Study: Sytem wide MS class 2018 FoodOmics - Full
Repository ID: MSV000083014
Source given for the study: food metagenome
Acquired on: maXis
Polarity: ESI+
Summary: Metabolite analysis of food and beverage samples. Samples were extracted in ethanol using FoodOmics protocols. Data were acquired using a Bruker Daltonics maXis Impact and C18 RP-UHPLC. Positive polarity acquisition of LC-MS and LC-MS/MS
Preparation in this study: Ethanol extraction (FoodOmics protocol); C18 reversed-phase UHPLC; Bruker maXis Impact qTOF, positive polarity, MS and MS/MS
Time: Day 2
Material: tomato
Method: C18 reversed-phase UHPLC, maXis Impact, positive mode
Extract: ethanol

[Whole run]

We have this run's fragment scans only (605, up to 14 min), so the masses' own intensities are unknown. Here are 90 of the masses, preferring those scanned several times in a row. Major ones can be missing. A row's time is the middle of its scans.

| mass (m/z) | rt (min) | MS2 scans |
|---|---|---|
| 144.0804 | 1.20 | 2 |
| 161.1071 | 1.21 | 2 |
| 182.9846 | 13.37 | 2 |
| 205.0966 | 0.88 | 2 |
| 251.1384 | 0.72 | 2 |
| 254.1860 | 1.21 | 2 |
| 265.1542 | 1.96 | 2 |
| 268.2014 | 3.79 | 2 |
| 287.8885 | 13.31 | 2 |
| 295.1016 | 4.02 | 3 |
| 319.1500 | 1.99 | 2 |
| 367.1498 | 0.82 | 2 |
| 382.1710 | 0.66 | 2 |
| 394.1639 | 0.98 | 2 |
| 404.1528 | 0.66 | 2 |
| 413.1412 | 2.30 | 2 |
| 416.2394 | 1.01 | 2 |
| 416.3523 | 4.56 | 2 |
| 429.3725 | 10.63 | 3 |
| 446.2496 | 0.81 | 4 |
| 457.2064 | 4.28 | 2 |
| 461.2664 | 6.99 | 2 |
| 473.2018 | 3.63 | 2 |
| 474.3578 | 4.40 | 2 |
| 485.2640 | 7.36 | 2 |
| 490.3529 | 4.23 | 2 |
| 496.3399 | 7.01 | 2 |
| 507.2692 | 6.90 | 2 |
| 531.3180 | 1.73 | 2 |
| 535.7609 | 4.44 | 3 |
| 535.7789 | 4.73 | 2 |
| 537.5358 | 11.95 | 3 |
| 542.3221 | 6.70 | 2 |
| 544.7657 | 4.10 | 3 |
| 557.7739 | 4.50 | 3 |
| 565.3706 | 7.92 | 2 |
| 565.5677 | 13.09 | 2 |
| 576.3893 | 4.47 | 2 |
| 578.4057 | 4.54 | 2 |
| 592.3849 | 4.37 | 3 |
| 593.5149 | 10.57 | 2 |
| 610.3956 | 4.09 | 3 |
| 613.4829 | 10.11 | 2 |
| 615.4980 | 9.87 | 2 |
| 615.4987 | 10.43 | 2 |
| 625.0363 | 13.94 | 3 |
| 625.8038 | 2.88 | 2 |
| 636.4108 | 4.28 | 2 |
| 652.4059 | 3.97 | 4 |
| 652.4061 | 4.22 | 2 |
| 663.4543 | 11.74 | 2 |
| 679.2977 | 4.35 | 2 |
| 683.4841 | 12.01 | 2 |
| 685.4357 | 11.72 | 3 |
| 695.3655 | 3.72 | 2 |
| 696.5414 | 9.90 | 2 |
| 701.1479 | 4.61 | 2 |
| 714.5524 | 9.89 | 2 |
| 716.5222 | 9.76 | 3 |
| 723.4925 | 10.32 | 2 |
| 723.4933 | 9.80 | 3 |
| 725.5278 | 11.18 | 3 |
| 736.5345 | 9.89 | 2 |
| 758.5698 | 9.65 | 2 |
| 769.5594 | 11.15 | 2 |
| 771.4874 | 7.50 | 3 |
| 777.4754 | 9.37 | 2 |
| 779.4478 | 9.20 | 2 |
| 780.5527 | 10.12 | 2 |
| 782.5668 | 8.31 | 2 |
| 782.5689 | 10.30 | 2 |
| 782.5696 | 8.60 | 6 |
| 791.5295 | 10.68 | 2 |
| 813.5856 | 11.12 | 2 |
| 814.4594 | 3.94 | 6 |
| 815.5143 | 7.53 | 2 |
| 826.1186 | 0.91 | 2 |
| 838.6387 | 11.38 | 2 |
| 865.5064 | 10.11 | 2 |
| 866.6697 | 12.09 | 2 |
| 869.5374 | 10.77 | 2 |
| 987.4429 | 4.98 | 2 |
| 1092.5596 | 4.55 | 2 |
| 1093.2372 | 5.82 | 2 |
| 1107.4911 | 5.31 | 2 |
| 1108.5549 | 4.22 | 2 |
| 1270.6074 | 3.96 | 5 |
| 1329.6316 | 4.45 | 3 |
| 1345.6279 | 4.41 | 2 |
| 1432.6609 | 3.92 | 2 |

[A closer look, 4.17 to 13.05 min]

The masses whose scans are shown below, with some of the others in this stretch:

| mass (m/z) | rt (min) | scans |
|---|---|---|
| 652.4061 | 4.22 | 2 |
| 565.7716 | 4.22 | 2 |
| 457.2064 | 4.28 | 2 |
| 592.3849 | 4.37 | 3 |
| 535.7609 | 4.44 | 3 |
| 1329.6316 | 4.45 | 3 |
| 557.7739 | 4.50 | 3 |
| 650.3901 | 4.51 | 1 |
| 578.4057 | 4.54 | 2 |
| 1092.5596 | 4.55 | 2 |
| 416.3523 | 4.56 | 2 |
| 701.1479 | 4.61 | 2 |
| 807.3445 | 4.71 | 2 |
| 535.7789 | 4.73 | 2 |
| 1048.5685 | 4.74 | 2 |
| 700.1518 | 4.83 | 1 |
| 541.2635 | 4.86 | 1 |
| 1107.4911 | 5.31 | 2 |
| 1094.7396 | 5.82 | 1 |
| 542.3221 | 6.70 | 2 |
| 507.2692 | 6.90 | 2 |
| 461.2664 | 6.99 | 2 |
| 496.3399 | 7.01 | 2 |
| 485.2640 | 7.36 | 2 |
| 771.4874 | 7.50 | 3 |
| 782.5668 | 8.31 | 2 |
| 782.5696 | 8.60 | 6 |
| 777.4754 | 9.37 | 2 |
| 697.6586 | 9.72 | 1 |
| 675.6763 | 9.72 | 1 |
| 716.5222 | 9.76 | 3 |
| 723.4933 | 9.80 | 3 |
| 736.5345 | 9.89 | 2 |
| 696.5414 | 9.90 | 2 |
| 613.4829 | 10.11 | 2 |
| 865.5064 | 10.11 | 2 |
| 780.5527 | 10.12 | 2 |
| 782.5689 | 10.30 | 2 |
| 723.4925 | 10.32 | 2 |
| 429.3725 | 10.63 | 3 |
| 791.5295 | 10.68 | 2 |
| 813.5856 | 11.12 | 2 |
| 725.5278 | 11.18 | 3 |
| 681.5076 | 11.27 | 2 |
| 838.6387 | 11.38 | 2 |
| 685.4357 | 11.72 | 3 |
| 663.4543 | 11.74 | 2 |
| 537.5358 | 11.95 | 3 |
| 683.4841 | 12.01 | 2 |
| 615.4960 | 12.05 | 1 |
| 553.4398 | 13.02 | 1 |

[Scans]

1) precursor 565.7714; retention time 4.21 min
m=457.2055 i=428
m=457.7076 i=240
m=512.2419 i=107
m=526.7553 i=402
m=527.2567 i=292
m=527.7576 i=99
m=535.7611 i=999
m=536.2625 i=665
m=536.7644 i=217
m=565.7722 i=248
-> Precursor loses CH2O to 535.7611.

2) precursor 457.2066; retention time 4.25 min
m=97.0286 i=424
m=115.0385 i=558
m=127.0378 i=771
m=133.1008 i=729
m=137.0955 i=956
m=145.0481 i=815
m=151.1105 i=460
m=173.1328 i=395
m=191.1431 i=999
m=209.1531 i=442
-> Tentative composition C22H33O10+. (p = 0.53).
Peaks: 97.0286 C5H5O2+; 115.0385 C5H7O3+; 127.0378 C6H7O3+; 133.1008 C10H13+; 137.0955 C9H13O+; 151.1105 C10H15O+; 173.1328 C13H17+; 191.1431 C13H19O+; 209.1531 C13H21O2+

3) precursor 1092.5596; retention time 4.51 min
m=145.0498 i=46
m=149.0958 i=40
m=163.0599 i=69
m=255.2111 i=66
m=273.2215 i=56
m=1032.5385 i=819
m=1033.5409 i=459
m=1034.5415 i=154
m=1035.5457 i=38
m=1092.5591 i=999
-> Tentative composition C52H86NO23+. (p = 0.53).
Peaks: 145.0498 C6H9O4+; 149.0958 C10H13O+; 163.0599 C6H11O5+; 255.2111 C19H27+; 273.2215 C19H29O+; 1032.5385 C50H82NO21+ (C2H4O2 lost); 1033.5409 C50H83NO21+•; 1092.5591 precursor
Ranked candidates for C52H85NO23 [M+H]+: CC(=O)OC1CC(C)CNC12OC1CC3C4CCC5CC(OC6OC(CO)C(OC7OC(CO)C(O)C(OC8OCC(O)C(O)C8O)C7OC7OC(CO)C(O)C(O)C7O)C(O)C6O)CCC5(C)C4CCC3(C)C1C2C (0.40); something else (0.60)

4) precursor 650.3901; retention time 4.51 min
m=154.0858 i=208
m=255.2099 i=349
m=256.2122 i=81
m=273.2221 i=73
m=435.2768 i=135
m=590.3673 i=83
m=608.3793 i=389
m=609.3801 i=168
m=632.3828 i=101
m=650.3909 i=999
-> Tentative composition C35H56NO10+. (p = 0.74).
Peaks: 154.0858 C8H12NO2+; 255.2099 C19H27+; 273.2221 C19H29O+; 590.3673 C33H52NO8+ (C2H4O2 lost); 608.3793 C33H54NO9+ (C2H2O lost); 650.3909 precursor

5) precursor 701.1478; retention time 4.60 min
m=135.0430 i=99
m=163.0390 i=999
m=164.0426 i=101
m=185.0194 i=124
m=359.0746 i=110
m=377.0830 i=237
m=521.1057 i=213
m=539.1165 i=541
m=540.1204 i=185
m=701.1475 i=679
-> [M+Na]+ of C34H30O15; best candidate, uncertain: 3,4,5-tricaffeoylquinic acid, O=C(C=Cc1ccc(O)c(O)c1)OC1CC(O)(C(=O)O)CC(OC(=O)C=Cc2ccc(O)c(O)c2)C1OC(=O)C=Cc1ccc(O)c(O)c1. (p = 0.51). Class: Organooxygen compounds.
Peaks: 135.0430 C8H7O2+; 163.0390 C9H7O3+; 185.0194 C9H6NaO3+; 377.0830 C16H18NaO9+; 701.1475 precursor
Ranked candidates for C34H30O15 [M+Na]+: 3,4,5-tricaffeoylquinic acid, O=C(C=Cc1ccc(O)c(O)c1)OC1CC(O)(C(=O)O)CC(OC(=O)C=Cc2ccc(O)c(O)c2)C1OC(=O)C=Cc1ccc(O)c(O)c1 (0.51); 1,3,5-Tricaffeoylquinic acid, O=C(C=Cc1ccc(O)c(O)c1)OC1CC(OC(=O)C=Cc2ccc(O)c(O)c2)(C(=O)O)CC(OC(=O)C=Cc2ccc(O)c(O)c2)C1O (0.11); O=C(C=Cc1ccc(O)c(O)c1)OC1CC(OC(=O)C=Cc2ccc(O)c(O)c2)(C(=O)O)CC(O)C1OC(=O)C=Cc1ccc(O)c(O)c1 (0.05); O=C(C=Cc1ccc(O)c(O)c1)OC1CCC(O)(C(=O)O)C(OC(=O)C=Cc2ccc(O)c(O)c2)C1OC(=O)C=Cc1ccc(O)c(O)c1 (0.05); something else (0.28)

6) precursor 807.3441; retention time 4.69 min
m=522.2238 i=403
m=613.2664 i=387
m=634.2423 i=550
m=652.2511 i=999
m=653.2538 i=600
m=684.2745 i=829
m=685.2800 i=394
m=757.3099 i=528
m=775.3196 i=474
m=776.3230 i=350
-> Likely formula C41H50N4O13 ([M+H]+, ion C41H51N4O13+). This scan alone may not settle the call. (p = 0.88).
Peaks: 634.2423 C38H36NO8+; 653.2538 C35H41O12+; 757.3099 C40H45N4O11+; 775.3196 C40H47N4O12+ (CH4O lost); 776.3230 C40H48N4O12+•
Ranked candidates for C41H50N4O13 [M+H]+: C=CC1=C(C)C(Cc2[nH]c(C3c4[nH]c(Cc5[nH]c(C=O)c(C)c5CCOC5OC(CO)C(O)C(O)C5O)c(C)c4C(=O)C3C(=O)OC)c(CCC(=O)O)c2C)NC1=O (0.40); something else (0.60)

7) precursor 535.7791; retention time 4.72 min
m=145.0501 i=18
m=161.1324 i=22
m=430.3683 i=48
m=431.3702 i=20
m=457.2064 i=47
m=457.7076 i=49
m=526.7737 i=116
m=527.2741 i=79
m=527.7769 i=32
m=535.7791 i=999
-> Low-mass fragments fit 161.1324 C12H17+.

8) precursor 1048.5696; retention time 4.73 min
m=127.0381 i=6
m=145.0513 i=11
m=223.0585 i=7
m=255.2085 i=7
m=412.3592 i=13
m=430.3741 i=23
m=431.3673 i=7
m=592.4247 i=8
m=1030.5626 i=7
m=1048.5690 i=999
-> Tentative composition C51H86NO21+. This scan alone may not settle the call.

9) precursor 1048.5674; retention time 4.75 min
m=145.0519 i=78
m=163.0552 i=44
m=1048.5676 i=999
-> Tentative composition C51H86NO21+. This scan alone may not settle the call. (p = 0.85).
Peaks: 145.0519 C9H7NO+•; 1048.5676 precursor
Ranked candidates: CC1CCC2(OC3CC4C5CCC6CC(OC7OC(CO)C(OC8OC(CO)C(O)C(O)C8OC8OCC(O)C(O)C8OC8OC(CO)C(O)C(O)C8O)C(O)C7O)CCC6(C)C5CCC4(C)C3C2C)N(C)C1 as [M+H]+ (in silico) (0.09); Musennin, CC1(C)CCC2(C(=O)O)C(O)CC3(C)C(=CCC4C5(C)CCC(OC6OCC(O)C(O)C6OC6OCC(O)C(O)C6OC6OCC(O)C(OC7OC(CO)C(O)C(O)C7O)C6O)C(C)(C)C5CCC43C)C2C1 as [M+NH4]+ (0.05); Commersonine, CC1CCC2C(C)C3C(CC4C5CCC6CC(OC7OC(CO)C(OC8OC(CO)C(O)C(OC9OC(CO)C(O)C(O)C9O)C8OC8OC(CO)C(O)C(O)C8O)C(O)C7O)CCC6(C)C5CCC43C)N2C1 as [M+H]+ (0.03); something else (0.83)

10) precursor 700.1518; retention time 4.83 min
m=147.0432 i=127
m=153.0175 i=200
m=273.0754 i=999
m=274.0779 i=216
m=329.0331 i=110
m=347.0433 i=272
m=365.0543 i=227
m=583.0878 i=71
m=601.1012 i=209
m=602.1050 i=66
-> Candidate ion formulas, none certain: C32H30NO17+ 0.54. If right, neutral C32H26O17, [M+NH4]+. Under C32H30NO17+: peaks explained: 583.0878 C31H19O12+, 365.0543 C9H17O15+, 347.0433 C9H15O14+, 329.0331 C9H13O13+, 273.0754 C15H13O5+, 153.0175 C7H5O4+, 147.0432 C9H7O2+.

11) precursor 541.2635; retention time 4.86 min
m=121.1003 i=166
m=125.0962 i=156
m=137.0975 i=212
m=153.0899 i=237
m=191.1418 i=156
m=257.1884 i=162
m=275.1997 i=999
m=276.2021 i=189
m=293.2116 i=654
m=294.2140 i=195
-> Likely formula C27H40O11 ([M+H]+, ion C27H41O11+). (p = 0.78).
Peaks: 121.1003 C9H13+; 125.0962 C8H13O+; 153.0899 C9H13O2+; 191.1418 C13H19O+; 257.1884 C18H25O+; 275.1997 C18H27O2+; 293.2116 C18H29O3+

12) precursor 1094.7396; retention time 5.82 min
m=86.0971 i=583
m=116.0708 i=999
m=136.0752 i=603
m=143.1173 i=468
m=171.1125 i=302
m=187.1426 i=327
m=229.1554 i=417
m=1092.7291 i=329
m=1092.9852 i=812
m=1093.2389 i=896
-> Low-mass fragments fit 116.0708 C5H10NO2+, 86.0971 C5H12N+.

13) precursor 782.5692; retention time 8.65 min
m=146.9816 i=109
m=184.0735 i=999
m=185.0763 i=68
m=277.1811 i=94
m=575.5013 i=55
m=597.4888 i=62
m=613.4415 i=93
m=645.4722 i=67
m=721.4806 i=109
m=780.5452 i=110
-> Tentative composition C44H81NO8P+. (p = 0.70).
Peaks: 184.0735 C5H15NO4P+; 575.5013 C37H67O4+

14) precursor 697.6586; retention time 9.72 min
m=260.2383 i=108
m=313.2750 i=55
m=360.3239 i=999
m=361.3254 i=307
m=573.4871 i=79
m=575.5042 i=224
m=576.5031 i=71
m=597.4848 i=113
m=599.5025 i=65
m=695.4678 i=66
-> Tentative composition C44H86N2NaO2+. (p = 0.84)

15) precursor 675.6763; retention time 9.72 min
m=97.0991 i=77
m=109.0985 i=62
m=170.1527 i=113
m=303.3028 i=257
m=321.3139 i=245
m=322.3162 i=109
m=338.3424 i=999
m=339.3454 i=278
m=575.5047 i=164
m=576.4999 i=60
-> Tentatively the lipid FA 22:1 amide (C22H43NO, [2M+H]+). Another ion of the same compound would help confirm this. (p = 0.88).
Peaks: 170.1527 C10H20NO+; 303.3028 C22H39+; 321.3139 C22H41O+; 338.3424 C22H44NO+

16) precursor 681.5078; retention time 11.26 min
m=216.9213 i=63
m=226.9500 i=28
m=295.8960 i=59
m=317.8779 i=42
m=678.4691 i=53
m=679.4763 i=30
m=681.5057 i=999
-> Reads as inorganic or metal-containing ion. (p = 0.80)

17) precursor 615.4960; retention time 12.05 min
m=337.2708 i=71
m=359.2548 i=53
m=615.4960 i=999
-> Tentative composition C37H68NaO5+.
Peaks: 359.2548 C21H36NaO3+; 615.4960 precursor

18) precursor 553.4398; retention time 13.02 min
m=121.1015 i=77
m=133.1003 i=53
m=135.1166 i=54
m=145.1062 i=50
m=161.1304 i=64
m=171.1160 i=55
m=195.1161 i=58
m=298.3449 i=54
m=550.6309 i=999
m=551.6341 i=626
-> Composition C40H57O+; not identified further. This scan alone may not settle the call. Much of the strong signal is not assigned to this ion.

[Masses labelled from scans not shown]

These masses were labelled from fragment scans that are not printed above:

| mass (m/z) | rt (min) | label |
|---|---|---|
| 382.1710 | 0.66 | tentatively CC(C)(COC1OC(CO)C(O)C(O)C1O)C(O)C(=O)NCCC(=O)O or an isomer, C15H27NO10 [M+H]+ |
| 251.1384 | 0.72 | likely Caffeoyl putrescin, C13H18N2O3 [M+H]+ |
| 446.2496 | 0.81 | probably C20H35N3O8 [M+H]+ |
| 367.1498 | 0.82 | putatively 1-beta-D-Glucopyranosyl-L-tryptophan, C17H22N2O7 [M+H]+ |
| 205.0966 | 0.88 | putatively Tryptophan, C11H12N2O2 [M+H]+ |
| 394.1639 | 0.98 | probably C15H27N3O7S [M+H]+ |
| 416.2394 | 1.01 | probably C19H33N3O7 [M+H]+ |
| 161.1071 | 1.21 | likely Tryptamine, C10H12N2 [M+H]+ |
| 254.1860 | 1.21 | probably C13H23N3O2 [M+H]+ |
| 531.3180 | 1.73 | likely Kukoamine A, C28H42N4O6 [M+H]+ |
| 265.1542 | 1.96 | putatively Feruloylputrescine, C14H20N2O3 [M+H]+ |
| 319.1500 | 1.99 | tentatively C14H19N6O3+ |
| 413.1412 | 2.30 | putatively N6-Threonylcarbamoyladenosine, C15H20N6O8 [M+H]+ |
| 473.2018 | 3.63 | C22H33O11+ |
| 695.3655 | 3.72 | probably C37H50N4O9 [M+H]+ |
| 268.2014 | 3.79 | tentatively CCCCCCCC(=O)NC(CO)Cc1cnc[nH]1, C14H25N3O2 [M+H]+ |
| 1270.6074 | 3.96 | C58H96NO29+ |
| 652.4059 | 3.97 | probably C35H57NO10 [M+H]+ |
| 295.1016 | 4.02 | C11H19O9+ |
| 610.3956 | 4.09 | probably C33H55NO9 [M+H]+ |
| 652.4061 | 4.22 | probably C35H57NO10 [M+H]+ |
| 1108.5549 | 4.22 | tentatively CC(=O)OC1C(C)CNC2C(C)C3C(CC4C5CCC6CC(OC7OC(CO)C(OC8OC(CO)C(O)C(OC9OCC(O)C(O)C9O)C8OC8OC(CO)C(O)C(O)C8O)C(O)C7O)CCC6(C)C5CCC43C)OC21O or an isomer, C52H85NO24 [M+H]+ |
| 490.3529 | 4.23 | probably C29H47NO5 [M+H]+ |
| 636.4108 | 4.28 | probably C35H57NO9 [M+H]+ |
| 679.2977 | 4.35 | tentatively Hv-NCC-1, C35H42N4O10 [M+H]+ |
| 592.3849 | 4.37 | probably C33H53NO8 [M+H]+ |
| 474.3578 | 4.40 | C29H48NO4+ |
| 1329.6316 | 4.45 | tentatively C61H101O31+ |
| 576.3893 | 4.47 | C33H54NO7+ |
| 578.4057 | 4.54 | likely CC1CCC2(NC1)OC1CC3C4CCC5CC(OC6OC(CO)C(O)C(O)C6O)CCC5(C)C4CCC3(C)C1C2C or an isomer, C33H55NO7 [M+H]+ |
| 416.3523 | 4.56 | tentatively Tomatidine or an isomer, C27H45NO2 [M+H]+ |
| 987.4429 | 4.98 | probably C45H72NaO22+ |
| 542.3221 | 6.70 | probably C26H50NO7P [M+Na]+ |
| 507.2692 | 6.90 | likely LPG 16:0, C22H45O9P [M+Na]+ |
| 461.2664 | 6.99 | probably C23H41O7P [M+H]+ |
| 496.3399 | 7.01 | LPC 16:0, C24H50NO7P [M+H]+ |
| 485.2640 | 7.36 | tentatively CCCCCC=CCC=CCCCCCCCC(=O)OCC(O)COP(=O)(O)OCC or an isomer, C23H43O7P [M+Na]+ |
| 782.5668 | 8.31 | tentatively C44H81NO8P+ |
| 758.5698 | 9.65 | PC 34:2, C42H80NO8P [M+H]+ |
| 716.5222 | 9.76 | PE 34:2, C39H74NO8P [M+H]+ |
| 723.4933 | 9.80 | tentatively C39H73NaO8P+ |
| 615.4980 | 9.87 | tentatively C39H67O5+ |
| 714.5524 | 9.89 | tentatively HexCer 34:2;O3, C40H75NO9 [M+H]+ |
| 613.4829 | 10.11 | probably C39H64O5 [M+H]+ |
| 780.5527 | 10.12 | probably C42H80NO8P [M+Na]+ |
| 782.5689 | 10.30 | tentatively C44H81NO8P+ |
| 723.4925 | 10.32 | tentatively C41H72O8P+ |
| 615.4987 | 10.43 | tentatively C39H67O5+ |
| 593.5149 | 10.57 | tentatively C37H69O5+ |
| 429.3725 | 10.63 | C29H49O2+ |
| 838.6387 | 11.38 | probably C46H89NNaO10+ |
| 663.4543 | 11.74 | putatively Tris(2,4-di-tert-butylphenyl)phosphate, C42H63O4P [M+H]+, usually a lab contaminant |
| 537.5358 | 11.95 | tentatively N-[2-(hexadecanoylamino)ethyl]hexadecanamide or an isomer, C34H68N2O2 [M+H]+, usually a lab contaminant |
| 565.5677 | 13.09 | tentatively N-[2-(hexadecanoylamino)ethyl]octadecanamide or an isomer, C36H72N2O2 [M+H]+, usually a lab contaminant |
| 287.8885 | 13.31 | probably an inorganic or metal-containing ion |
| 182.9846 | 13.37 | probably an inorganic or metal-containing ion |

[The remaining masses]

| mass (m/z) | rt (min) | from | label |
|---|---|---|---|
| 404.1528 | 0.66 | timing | probably [M+Na]+ of the molecule that gives 382.1710 (C15H27NO10) |
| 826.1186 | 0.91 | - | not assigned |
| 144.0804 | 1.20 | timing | probably [M+H-NH3]+ of the molecule that gives 161.1071 (likely Tryptamine) |
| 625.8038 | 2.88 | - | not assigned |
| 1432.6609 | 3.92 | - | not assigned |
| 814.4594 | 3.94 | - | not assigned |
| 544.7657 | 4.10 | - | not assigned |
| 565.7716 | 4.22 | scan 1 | not assigned |
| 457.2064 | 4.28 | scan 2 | tentatively C22H33O10+ |
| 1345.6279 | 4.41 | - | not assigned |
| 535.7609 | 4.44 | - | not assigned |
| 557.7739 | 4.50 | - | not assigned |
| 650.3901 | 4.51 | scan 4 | tentatively C35H56NO10+ |
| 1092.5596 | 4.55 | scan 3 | tentatively C52H86NO23+ |
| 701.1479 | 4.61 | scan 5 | tentatively 3,4,5-tricaffeoylquinic acid, C34H30O15 [M+Na]+ |
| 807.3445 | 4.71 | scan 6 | probably C41H50N4O13 [M+H]+ |
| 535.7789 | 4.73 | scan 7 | not assigned |
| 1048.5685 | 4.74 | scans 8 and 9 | tentatively C51H86NO21+ |
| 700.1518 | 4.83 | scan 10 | not assigned |
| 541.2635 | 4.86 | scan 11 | probably C27H40O11 [M+H]+ |
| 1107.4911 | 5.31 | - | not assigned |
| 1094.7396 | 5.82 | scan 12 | not assigned |
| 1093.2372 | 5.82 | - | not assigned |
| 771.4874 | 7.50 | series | probably a PEG-type polymer or detergent, in a series with steps of C2H4O |
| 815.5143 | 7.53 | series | probably a PEG-type polymer or detergent, in a series with steps of C2H4O |
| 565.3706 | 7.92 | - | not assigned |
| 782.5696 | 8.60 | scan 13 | tentatively C44H81NO8P+ |
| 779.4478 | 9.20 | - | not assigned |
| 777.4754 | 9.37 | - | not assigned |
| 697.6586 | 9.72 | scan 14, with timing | probably [2M+Na]+ of the molecule that gives 675.6763 (tentatively FA 22:1 amide), usually a lab contaminant |
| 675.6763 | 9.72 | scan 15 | tentatively FA 22:1 amide, C22H43NO [2M+H]+, usually a lab contaminant |
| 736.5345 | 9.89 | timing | probably [M+Na]+ of the molecule that gives 714.5524 (tentatively HexCer 34:2;O3) |
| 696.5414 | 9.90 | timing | probably [M+H-H2O]+ of the molecule that gives 714.5524 (tentatively HexCer 34:2;O3) |
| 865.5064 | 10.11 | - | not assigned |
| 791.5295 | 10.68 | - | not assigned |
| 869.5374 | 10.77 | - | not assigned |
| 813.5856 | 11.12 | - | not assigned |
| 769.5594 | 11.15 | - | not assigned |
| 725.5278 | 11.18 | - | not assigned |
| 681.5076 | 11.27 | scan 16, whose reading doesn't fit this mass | not assigned |
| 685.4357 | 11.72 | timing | probably [M+Na]+ of the molecule that gives 663.4543 (putatively Tris(2,4-di-tert-butylphenyl)phosphate), usually a lab contaminant |
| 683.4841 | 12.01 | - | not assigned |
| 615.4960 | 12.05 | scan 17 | tentatively C37H68NaO5+ |
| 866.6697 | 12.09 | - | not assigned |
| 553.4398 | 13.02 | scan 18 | probably C40H57O+ (the spectrum may be mixed) |
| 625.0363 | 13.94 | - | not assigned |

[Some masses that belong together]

- At 0.66 min, 2 masses probably come from one molecule, tentatively CC(C)(COC1OC(CO)C(O)C(O)C1O)C(O)C(=O)NCCC(=O)O or an isomer (C15H27NO10): 382.1710 [M+H]+ and 404.1528 [M+Na]+.
- At 1.21 min, 2 masses probably come from one molecule, likely Tryptamine (C10H12N2): 161.1071 [M+H]+ and 144.0804 [M+H-NH3]+.
- At 9.72 min, 2 masses probably come from one molecule, tentatively FA 22:1 amide (C22H43NO), usually a lab contaminant: 675.6763 [2M+H]+ and 697.6586 [2M+Na]+.
- At 9.89 min, 3 masses probably come from one molecule, tentatively HexCer 34:2;O3 (C40H75NO9): 714.5524 [M+H]+, 736.5345 [M+Na]+ and 696.5414 [M+H-H2O]+.
- At 11.74 min, 2 masses probably come from one molecule, putatively Tris(2,4-di-tert-butylphenyl)phosphate (C42H63O4P), usually a lab contaminant: 663.4543 [M+H]+ and 685.4357 [M+Na]+.